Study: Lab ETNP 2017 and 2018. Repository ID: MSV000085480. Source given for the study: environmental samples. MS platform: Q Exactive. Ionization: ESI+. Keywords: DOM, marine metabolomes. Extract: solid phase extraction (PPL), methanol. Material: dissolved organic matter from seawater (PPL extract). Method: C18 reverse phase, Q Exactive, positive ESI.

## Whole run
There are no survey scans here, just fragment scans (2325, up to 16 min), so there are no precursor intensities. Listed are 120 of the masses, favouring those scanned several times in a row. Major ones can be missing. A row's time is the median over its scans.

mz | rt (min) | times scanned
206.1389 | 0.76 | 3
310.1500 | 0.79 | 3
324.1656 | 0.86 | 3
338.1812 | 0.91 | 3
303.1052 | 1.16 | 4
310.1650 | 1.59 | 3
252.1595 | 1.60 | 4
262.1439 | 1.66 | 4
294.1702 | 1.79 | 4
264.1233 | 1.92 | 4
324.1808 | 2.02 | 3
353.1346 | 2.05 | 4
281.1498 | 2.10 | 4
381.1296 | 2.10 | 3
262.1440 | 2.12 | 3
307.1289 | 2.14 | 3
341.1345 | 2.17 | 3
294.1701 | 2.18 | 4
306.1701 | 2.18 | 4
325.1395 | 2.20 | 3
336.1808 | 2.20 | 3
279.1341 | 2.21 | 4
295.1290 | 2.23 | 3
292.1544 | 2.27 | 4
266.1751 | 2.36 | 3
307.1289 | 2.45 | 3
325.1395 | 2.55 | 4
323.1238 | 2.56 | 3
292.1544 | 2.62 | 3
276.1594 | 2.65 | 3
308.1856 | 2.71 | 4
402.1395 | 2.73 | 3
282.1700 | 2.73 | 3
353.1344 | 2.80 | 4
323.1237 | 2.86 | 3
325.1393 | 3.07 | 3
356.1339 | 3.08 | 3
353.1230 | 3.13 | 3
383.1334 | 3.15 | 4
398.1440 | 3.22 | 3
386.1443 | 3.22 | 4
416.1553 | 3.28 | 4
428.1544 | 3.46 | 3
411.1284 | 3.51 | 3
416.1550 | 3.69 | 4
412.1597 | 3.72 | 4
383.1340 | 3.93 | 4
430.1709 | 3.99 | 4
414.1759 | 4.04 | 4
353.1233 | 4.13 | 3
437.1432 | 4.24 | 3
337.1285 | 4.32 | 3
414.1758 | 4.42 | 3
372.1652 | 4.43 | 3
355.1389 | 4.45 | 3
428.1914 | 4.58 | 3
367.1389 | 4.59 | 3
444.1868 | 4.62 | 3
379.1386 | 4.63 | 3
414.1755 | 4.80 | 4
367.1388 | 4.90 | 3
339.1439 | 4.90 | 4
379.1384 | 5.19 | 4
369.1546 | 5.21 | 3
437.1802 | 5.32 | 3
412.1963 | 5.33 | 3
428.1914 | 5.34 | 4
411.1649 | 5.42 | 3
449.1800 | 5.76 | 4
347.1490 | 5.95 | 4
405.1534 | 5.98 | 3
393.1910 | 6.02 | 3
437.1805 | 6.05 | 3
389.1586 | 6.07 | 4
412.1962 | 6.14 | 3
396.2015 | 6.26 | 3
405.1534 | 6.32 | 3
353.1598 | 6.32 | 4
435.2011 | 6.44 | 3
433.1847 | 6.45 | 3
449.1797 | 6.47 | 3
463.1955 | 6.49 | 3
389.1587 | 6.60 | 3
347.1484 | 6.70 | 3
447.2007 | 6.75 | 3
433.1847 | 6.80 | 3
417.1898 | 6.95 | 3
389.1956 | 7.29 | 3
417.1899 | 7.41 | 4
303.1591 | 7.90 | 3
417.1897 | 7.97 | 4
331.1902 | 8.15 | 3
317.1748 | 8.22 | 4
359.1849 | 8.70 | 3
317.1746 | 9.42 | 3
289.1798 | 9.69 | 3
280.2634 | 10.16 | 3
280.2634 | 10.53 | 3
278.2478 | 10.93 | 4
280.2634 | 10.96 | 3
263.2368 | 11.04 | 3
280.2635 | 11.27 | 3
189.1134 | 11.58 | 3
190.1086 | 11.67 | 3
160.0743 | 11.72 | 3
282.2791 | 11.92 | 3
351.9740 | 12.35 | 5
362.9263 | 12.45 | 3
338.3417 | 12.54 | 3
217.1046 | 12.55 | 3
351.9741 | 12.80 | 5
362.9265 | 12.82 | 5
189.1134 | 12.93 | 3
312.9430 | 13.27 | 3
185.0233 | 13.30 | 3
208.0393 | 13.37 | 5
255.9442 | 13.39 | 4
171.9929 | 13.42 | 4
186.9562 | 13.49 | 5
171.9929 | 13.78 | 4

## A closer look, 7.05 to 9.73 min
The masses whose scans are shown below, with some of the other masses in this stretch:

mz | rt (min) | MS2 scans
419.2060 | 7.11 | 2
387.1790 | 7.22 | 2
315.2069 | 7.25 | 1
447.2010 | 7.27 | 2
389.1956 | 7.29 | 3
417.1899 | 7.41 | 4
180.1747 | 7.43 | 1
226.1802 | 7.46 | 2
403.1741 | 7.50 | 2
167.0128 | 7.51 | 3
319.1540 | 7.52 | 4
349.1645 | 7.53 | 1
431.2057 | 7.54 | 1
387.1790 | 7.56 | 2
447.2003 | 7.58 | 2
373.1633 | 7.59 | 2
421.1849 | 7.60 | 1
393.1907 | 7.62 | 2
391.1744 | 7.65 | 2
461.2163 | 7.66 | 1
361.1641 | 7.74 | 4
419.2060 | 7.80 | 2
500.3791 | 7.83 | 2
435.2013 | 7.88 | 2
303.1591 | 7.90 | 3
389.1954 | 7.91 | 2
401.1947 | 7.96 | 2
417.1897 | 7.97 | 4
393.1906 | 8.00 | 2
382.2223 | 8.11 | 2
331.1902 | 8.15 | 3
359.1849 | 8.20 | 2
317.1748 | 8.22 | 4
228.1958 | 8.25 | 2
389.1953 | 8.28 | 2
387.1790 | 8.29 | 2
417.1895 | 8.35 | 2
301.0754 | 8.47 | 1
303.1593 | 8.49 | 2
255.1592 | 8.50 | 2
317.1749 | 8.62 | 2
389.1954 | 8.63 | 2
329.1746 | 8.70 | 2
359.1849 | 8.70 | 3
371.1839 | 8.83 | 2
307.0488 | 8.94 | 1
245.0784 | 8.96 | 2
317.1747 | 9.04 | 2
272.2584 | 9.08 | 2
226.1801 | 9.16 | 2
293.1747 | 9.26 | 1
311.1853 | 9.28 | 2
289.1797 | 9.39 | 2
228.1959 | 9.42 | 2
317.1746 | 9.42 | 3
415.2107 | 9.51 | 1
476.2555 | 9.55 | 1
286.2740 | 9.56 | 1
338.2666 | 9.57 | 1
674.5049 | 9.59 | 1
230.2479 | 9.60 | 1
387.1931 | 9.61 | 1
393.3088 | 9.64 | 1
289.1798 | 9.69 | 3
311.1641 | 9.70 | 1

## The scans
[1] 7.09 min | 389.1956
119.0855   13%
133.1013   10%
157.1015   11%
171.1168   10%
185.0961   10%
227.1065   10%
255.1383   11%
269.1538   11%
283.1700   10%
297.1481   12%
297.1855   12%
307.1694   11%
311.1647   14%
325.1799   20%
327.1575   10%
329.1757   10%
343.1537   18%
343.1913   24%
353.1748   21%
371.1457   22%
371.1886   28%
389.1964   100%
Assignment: Likely formula C22H28O6 ([M+H]+, ion C22H29O6+).
Peak assignments: 389.1964 precursor | 353.1748 C22H25O4+ (loss of 2 H2O) | 343.1913 C21H27O4+ (loss of CH2O2) | 343.1537 C20H23O5+ (loss of C2H6O) | 329.1757 C20H25O4+ (loss of C2H4O2) | 325.1799 C21H25O3+ (loss of CH2O2 + H2O) | 311.1647 C20H23O3+ (loss of C2H6O3) | 307.1694 C21H23O2+ | 297.1855 C20H25O2+ (loss of C2H4O4) | 297.1481 C19H21O3+ (loss of C3H8O3) | 283.1700 C19H23O2+ | 269.1538 C18H21O2+ | 255.1383 C17H19O2+ | 227.1065 C15H15O2+ | 185.0961 C13H13O+ | 171.1168 C13H15+ | 157.1015 C12H13+ | 133.1013 C10H13+ | 119.0855 C9H11+

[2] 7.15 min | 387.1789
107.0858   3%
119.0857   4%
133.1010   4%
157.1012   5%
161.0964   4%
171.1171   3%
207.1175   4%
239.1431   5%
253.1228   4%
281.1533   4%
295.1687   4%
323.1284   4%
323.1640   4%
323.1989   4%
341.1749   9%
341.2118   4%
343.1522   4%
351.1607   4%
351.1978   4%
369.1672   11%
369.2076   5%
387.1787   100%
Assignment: Tentative composition C22H27O6+. A better scan would help confirm this.
Peak assignments: 387.1787 precursor | 341.1749 C21H25O4+ (loss of CH2O2) | 323.1640 C21H23O3+ (loss of CH2O2 + H2O) | 323.1284 C20H19O4+ | 295.1687 C20H23O2+ (loss of C2H4O4) | 281.1533 C19H21O2+ | 253.1228 C17H17O2+ | 239.1431 C17H19O+ | 207.1175 C16H15+ | 171.1171 C13H15+ | 161.0964 C11H13O+ | 157.1012 C12H13+ | 133.1010 C10H13+ | 119.0857 C9H11+ | 107.0858 C8H11+

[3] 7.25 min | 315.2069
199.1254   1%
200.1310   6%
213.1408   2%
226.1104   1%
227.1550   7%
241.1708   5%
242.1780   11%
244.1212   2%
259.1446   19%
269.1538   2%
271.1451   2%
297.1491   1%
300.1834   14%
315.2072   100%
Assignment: Tentative composition C19H27N2O2+.
Peak assignments: 315.2072 precursor | 300.1834 C18H24N2O2+• | 271.1451 C16H19N2O2+ (loss of C3H8) | 269.1538 C18H21O2+ (loss of CH6N2) | 259.1446 C15H19N2O2+ (loss of C4H8) | 244.1212 C14H16N2O2+• | 242.1780 C16H22N2+• | 241.1708 C16H21N2+ (loss of C3H6O2) | 227.1550 C15H19N2+ (loss of C4H8O2) | 200.1310 C13H16N2+•

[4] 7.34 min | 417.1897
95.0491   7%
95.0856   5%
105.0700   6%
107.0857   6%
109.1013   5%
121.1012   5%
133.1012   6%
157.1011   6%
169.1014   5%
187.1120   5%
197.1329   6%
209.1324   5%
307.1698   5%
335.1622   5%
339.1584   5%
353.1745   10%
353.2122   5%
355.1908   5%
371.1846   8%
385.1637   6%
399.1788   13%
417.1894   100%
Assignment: Tentative composition C23H29O7+.
Peak assignments: 417.1894 precursor | 385.1637 C22H25O6+ (loss of CH4O) | 371.1846 C22H27O5+ (loss of CH2O2) | 355.1908 C22H27O4+ (loss of CH2O3) | 353.1745 C22H25O4+ (loss of CH2O2 + H2O) | 339.1584 C21H23O4+ (loss of C2H6O3) | 307.1698 C21H23O2+ | 209.1324 C16H17+ | 197.1329 C15H17+ | 187.1120 C13H15O+ | 169.1014 C13H13+ | 157.1011 C12H13+ | 133.1012 C10H13+ | 121.1012 C9H13+ | 109.1013 C8H13+ | 107.0857 C8H11+ | 105.0700 C8H9+ | 95.0856 C7H11+ | 95.0491 C6H7O+

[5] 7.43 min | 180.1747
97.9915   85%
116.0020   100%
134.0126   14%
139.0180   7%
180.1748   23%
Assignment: Ion formula C12H22N+; adduct and structure open. A better scan would help confirm this. Some main peaks are unassigned, so the spectrum may be mixed.

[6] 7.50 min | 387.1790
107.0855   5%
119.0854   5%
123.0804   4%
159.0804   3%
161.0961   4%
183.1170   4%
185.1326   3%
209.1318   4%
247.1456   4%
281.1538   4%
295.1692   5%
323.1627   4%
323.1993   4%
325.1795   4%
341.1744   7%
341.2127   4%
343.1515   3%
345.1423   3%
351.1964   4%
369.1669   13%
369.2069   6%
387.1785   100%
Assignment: Ion formula C22H27O6+; adduct and structure open. A better scan would help confirm this.
Peak assignments: 387.1785 precursor | 341.1744 C21H25O4+ (loss of CH2O2) | 325.1795 C21H25O3+ (loss of CH2O3) | 295.1692 C20H23O2+ (loss of C2H4O4) | 281.1538 C19H21O2+ | 209.1318 C16H17+ | 185.1326 C14H17+ | 183.1170 C14H15+ | 161.0961 C11H13O+ | 159.0804 C11H11O+ | 123.0804 C8H11O+ | 119.0854 C9H11+ | 107.0855 C8H11+

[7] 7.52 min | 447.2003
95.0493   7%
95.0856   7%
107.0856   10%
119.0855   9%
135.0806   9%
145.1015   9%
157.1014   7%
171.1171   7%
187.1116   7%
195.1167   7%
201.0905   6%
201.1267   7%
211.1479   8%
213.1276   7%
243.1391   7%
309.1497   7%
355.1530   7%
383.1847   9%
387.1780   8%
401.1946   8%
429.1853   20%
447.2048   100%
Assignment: Neutral losses: CH2O2 to 401.1946, CH2O2 + H2O to 383.1847. Fragments with one fitting formula: 171.1171 C13H15+, 157.1014 C12H13+, 145.1015 C11H13+, 135.0806 C9H11O+, 119.0855 C9H11+, 107.0856 C8H11+, 95.0856 C7H11+, 95.0493 C6H7O+.

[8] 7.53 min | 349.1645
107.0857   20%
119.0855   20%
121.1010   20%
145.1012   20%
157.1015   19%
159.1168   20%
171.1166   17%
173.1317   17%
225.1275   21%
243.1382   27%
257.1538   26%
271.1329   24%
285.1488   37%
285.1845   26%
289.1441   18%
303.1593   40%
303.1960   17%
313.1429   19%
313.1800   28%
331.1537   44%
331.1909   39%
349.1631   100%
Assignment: Likely formula C19H24O6 ([M+H]+, ion C19H25O6+).
Peak assignments: 349.1631 precursor | 331.1537 C19H23O5+ (loss of H2O) | 313.1429 C19H21O4+ (loss of 2 H2O) | 303.1593 C18H23O4+ (loss of CH2O2) | 289.1441 C17H21O4+ (loss of C2H4O2) | 285.1488 C18H21O3+ (loss of CH2O2 + H2O) | 271.1329 C17H19O3+ (loss of C2H6O3) | 257.1538 C17H21O2+ (loss of C2H4O4) | 243.1382 C16H19O2+ | 225.1275 C16H17O+ | 173.1317 C13H17+ | 171.1166 C13H15+ | 159.1168 C12H15+ | 157.1015 C12H13+ | 145.1012 C11H13+ | 121.1010 C9H13+ | 119.0855 C9H11+ | 107.0857 C8H11+

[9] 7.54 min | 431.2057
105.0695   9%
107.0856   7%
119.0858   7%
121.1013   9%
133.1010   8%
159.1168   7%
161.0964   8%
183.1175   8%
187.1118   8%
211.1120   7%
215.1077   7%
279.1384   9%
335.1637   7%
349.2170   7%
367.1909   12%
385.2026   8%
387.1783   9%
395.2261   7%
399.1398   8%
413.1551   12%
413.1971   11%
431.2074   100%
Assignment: Tentative composition C24H31O7+.
Peak assignments: 431.2074 precursor | 413.1971 C24H29O6+ (loss of H2O) | 367.1909 C23H27O4+ (loss of CH2O2 + H2O) | 335.1637 C22H23O3+ | 279.1384 C19H19O2+ | 215.1077 C14H15O2+ | 211.1120 C15H15O+ | 187.1118 C13H15O+ | 183.1175 C14H15+ | 161.0964 C11H13O+ | 159.1168 C12H15+ | 133.1010 C10H13+ | 121.1013 C9H13+ | 119.0858 C9H11+ | 107.0856 C8H11+ | 105.0695 C8H9+

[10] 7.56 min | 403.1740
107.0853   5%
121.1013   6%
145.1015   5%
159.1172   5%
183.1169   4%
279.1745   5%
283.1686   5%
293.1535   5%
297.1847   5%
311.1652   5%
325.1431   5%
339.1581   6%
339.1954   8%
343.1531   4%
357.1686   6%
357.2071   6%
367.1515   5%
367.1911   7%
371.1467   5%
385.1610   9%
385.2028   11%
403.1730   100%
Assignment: Tentative composition C22H27O7+. A better scan would help confirm this.
Peak assignments: 403.1730 precursor | 343.1531 C20H23O5+ (loss of C2H4O2) | 325.1431 C20H21O4+ (loss of C2H6O3) | 311.1652 C20H23O3+ (loss of C2H4O4) | 297.1847 C20H25O2+ | 293.1535 C20H21O2+ | 283.1686 C19H23O2+ | 279.1745 C20H23O+ | 183.1169 C14H15+ | 159.1172 C12H15+ | 145.1015 C11H13+ | 121.1013 C9H13+ | 107.0853 C8H11+

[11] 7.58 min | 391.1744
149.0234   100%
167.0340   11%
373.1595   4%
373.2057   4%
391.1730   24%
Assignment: Likely formula C21H26O7 ([M+H]+, ion C21H27O7+).
Peak assignments: 391.1730 precursor | 167.0340 C8H7O4+ | 149.0234 C8H5O3+

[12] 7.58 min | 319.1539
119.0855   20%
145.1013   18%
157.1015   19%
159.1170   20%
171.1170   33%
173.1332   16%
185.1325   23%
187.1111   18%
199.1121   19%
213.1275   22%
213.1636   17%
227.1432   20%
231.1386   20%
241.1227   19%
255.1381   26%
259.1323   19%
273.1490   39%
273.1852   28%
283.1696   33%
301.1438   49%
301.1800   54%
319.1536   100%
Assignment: Ion formula C18H23O5+; adduct and structure open.
Peak assignments: 319.1536 precursor | 301.1438 C18H21O4+ (loss of H2O) | 273.1490 C17H21O3+ (loss of CH2O2) | 259.1323 C16H19O3+ (loss of C2H4O2) | 255.1381 C17H19O2+ (loss of CH2O2 + H2O) | 241.1227 C16H17O2+ (loss of C2H6O3) | 231.1386 C15H19O2+ (loss of C3H4O3) | 227.1432 C16H19O+ (loss of C2H4O4) | 213.1636 C16H21+ | 213.1275 C15H17O+ | 199.1121 C14H15O+ | 187.1111 C13H15O+ | 185.1325 C14H17+ | 173.1332 C13H17+ | 171.1170 C13H15+ | 159.1170 C12H15+ | 157.1015 C12H13+ | 145.1013 C11H13+ | 119.0855 C9H11+

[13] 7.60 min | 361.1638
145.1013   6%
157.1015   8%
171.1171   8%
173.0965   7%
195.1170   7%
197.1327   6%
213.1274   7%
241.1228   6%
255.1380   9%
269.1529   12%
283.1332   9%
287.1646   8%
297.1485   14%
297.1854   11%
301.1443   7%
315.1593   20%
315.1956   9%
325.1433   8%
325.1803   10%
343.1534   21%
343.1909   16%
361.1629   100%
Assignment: Likely formula C20H24O6 ([M+H]+, ion C20H25O6+).
Peak assignments: 361.1629 precursor | 343.1534 C20H23O5+ (loss of H2O) | 325.1433 C20H21O4+ (loss of 2 H2O) | 315.1593 C19H23O4+ (loss of CH2O2) | 301.1443 C18H21O4+ (loss of C2H4O2) | 297.1485 C19H21O3+ (loss of CH2O2 + H2O) | 287.1646 C18H23O3+ (loss of C2H2O3) | 283.1332 C18H19O3+ (loss of C2H6O3) | 269.1529 C18H21O2+ (loss of C2H4O4) | 255.1380 C17H19O2+ | 241.1228 C16H17O2+ | 213.1274 C15H17O+ | 197.1327 C15H17+ | 195.1170 C15H15+ | 173.0965 C12H13O+ | 171.1171 C13H15+ | 157.1015 C12H13+ | 145.1013 C11H13+

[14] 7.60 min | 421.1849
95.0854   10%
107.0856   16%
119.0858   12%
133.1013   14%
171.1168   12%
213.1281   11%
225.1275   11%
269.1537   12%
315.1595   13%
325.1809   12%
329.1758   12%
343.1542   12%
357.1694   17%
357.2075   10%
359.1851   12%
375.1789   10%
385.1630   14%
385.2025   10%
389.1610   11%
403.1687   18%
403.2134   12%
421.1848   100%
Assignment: Tentative composition C22H29O8+.
Peak assignments: 421.1848 precursor | 359.1851 C21H27O5+ (loss of CH2O3) | 357.1694 C21H25O5+ (loss of CH2O2 + H2O) | 343.1542 C20H23O5+ (loss of C2H6O3) | 329.1758 C20H25O4+ (loss of C2H4O4) | 325.1809 C21H25O3+ (loss of CH4O5) | 315.1595 C19H23O4+ | 269.1537 C18H21O2+ | 225.1275 C16H17O+ | 213.1281 C15H17O+ | 171.1168 C13H15+ | 133.1013 C10H13+ | 119.0858 C9H11+ | 107.0856 C8H11+ | 95.0854 C7H11+

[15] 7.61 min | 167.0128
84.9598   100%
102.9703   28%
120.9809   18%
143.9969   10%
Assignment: Reads as inorganic or metal-containing ion.

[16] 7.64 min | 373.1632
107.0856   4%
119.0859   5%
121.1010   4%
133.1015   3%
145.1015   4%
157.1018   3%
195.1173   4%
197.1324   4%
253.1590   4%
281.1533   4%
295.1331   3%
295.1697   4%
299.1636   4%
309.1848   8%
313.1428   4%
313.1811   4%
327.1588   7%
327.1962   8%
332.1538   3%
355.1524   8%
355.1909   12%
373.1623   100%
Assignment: Neutral losses: H2O to 355.1524, CH2O2 to 327.1588, C2H4O2 to 313.1428, C6H8O6 to 197.1324. Fragments with one fitting formula: 145.1015 C11H13+, 133.1015 C10H13+, 121.1010 C9H13+, 119.0859 C9H11+, 107.0856 C8H11+.

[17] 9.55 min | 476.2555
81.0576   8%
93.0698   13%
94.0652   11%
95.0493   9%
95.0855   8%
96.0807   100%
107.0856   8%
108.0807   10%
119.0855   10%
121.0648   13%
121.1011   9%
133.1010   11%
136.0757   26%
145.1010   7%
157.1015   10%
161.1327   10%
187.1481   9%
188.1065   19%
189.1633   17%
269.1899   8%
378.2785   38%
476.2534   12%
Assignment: Ranked ion formulas (unconfirmed): C26H39NO5P+, score 0.21. Neutral losses: H3PO4 to 378.2785. Fragments with one fitting formula: 161.1327 C12H17+, 157.1015 C12H13+, 145.1010 C11H13+, 136.0757 C8H10NO+, 133.1010 C10H13+, 121.1011 C9H13+, 121.0648 C8H9O+, 119.0855 C9H11+, 108.0807 C7H10N+, 107.0856 C8H11+, 96.0807 C6H10N+, 95.0855 C7H11+, 95.0493 C6H7O+, 94.0652 C6H8N+, 93.0698 C7H9+. Often a marker: 136.0757 (tyrosine immonium); isomers are possible.

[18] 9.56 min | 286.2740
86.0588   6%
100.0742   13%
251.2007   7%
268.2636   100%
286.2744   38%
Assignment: Ion formula C17H36NO2+; adduct and structure open. A better scan would help confirm this.
Peak assignments: 286.2744 precursor | 268.2636 C17H34NO+ (loss of H2O)

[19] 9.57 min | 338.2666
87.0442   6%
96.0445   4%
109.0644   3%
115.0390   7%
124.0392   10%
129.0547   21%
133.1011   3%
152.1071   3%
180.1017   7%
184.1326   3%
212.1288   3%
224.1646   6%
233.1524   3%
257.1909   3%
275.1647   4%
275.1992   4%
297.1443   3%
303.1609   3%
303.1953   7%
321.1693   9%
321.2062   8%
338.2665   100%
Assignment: Ion formula C18H37NNaO3+; adduct and structure open. This ion alone may not settle the call.

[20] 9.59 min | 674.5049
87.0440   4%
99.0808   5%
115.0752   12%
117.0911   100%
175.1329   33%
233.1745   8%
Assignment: [M+NH4]+ of C33H68O12, probably PPG (11), CC(O)COC(C)COC(C)COC(C)COC(C)COC(C)COC(C)COC(C)COC(C)COC(C)COC(C)CO. Likely class: Organooxygen compounds.
Possible structures for C33H68O12 [M+NH4]+ (probability): 0.71 PPG (11), CC(O)COC(C)COC(C)COC(C)COC(C)COC(C)COC(C)COC(C)COC(C)COC(C)COC(C)CO | 0.29 something else
Peak assignments: 233.1745 C12H25O4+ | 175.1329 C9H19O3+ | 117.0911 C6H13O2+ | 115.0752 C6H11O2+ | 99.0808 C6H11O+ | 87.0440 C4H7O2+

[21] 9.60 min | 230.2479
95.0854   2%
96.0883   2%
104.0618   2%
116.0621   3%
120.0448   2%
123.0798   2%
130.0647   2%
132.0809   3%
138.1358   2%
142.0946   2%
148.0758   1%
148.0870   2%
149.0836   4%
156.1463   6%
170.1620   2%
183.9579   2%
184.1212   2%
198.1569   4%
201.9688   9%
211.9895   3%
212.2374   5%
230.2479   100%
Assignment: Ion formula C14H32NO+; adduct and structure open. A better scan would help confirm this.

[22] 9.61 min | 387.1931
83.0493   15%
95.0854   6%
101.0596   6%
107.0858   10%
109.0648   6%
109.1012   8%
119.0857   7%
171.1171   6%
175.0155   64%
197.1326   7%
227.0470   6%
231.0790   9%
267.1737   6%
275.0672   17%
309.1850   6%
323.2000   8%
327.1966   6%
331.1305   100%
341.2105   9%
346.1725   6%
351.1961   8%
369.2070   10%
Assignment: Ranked ion formulas (unconfirmed): C24H28NaO3+, score 0.14. Neutral losses: C4H8 to 331.1305. Fragments with one fitting formula: 171.1171 C13H15+, 119.0857 C9H11+, 109.1012 C8H13+, 109.0648 C7H9O+, 107.0858 C8H11+, 101.0596 C5H9O2+, 95.0854 C7H11+, 83.0493 C5H7O+.

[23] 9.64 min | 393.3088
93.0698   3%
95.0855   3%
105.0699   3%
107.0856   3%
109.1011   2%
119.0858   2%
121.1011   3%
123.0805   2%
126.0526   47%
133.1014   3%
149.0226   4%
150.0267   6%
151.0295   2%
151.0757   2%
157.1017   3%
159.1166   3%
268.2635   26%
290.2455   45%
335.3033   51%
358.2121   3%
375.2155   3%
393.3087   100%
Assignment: Likely Myristamidopropyl betaine, CCCCCCCCCCCCCC(=O)NCCC[N+](C)(C)CC(=O)[O-] or a close isomer (C21H42N2O3, [M+Na]+). Likely class: Carboxylic acids and derivatives.
Peak assignments: 393.3087 precursor | 335.3033 C19H40N2NaO+ (loss of C2H2O2) | 290.2455 C17H33NNaO+ | 268.2635 C17H34NO+ | 159.1166 C12H15+ | 157.1017 C12H13+ | 151.0757 C9H11O2+ | 133.1014 C10H13+ | 126.0526 C4H9NNaO2+ | 123.0805 C8H11O+ | 121.1011 C9H13+ | 119.0858 C9H11+ | 109.1011 C8H13+ | 107.0856 C8H11+ | 105.0699 C8H9+ | 95.0855 C7H11+ | 93.0698 C7H9+

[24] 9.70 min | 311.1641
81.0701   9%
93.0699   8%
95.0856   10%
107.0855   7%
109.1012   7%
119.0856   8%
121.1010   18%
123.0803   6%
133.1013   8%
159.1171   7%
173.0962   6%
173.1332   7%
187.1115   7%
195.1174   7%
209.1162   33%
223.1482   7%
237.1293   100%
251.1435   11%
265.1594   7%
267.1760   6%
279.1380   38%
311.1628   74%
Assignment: Ion formula C20H23O3+; adduct and structure open.

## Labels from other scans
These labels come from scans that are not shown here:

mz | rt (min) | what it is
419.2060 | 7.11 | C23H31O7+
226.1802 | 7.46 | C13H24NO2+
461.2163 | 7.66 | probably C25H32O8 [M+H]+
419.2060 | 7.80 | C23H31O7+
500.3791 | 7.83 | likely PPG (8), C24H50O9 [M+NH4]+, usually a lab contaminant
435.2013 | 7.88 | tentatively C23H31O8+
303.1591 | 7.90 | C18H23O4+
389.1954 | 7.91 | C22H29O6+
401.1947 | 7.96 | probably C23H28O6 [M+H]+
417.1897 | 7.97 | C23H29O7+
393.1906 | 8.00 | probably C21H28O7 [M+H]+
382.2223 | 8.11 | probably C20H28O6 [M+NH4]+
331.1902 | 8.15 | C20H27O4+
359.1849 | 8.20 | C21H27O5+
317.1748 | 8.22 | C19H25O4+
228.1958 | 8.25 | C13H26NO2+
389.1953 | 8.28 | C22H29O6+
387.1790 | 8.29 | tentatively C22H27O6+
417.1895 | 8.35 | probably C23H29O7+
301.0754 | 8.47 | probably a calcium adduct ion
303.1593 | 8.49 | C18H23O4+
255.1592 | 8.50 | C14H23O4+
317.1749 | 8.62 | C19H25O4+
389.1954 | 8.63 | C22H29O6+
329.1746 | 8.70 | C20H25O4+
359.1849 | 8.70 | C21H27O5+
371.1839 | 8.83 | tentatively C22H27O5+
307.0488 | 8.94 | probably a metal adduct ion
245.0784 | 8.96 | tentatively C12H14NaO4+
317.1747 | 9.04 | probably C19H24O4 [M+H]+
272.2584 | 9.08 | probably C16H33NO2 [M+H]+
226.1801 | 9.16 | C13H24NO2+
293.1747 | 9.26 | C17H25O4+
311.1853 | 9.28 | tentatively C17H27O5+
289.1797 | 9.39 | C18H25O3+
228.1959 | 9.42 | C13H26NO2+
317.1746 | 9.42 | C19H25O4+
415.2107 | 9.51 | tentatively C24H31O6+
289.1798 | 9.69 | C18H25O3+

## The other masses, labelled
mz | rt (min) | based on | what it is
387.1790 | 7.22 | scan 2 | tentatively C22H27O6+
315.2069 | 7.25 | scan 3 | tentatively C19H27N2O2+
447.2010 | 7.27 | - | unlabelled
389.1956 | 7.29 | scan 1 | probably C22H28O6 [M+H]+
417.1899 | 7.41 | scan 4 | tentatively C23H29O7+
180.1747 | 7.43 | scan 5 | probably C12H22N+ (the spectrum may be mixed)
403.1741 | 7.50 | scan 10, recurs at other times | tentatively C22H27O7+ (perhaps background, or a peak's tail)
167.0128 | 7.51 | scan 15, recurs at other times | probably an inorganic or metal-containing ion (perhaps background, or a peak's tail)
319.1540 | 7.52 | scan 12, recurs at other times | C18H23O5+ (perhaps background, or a peak's tail)
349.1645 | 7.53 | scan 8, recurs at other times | probably C19H24O6 [M+H]+ (perhaps background, or a peak's tail)
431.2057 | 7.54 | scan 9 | tentatively C24H31O7+
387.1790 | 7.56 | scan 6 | probably C22H27O6+
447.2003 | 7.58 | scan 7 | unlabelled
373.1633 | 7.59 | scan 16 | unlabelled
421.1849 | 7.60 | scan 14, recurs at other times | tentatively C22H29O8+ (perhaps background, or a peak's tail)
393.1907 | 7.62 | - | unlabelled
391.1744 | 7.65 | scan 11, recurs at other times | probably C21H26O7 [M+H]+ (perhaps background, or a peak's tail)
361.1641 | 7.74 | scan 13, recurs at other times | probably C20H24O6 [M+H]+ (perhaps background, or a peak's tail)
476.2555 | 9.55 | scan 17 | unlabelled
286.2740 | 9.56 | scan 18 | probably C17H36NO2+
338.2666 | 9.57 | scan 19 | probably C18H37NNaO3+
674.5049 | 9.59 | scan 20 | likely PPG (11), C33H68O12 [M+NH4]+, usually a lab contaminant
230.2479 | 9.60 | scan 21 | probably C14H32NO+
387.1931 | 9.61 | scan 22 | unlabelled
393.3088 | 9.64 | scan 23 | likely Myristamidopropyl betaine or an isomer, C21H42N2O3 [M+Na]+, usually a lab contaminant
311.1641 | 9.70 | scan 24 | probably C20H23O3+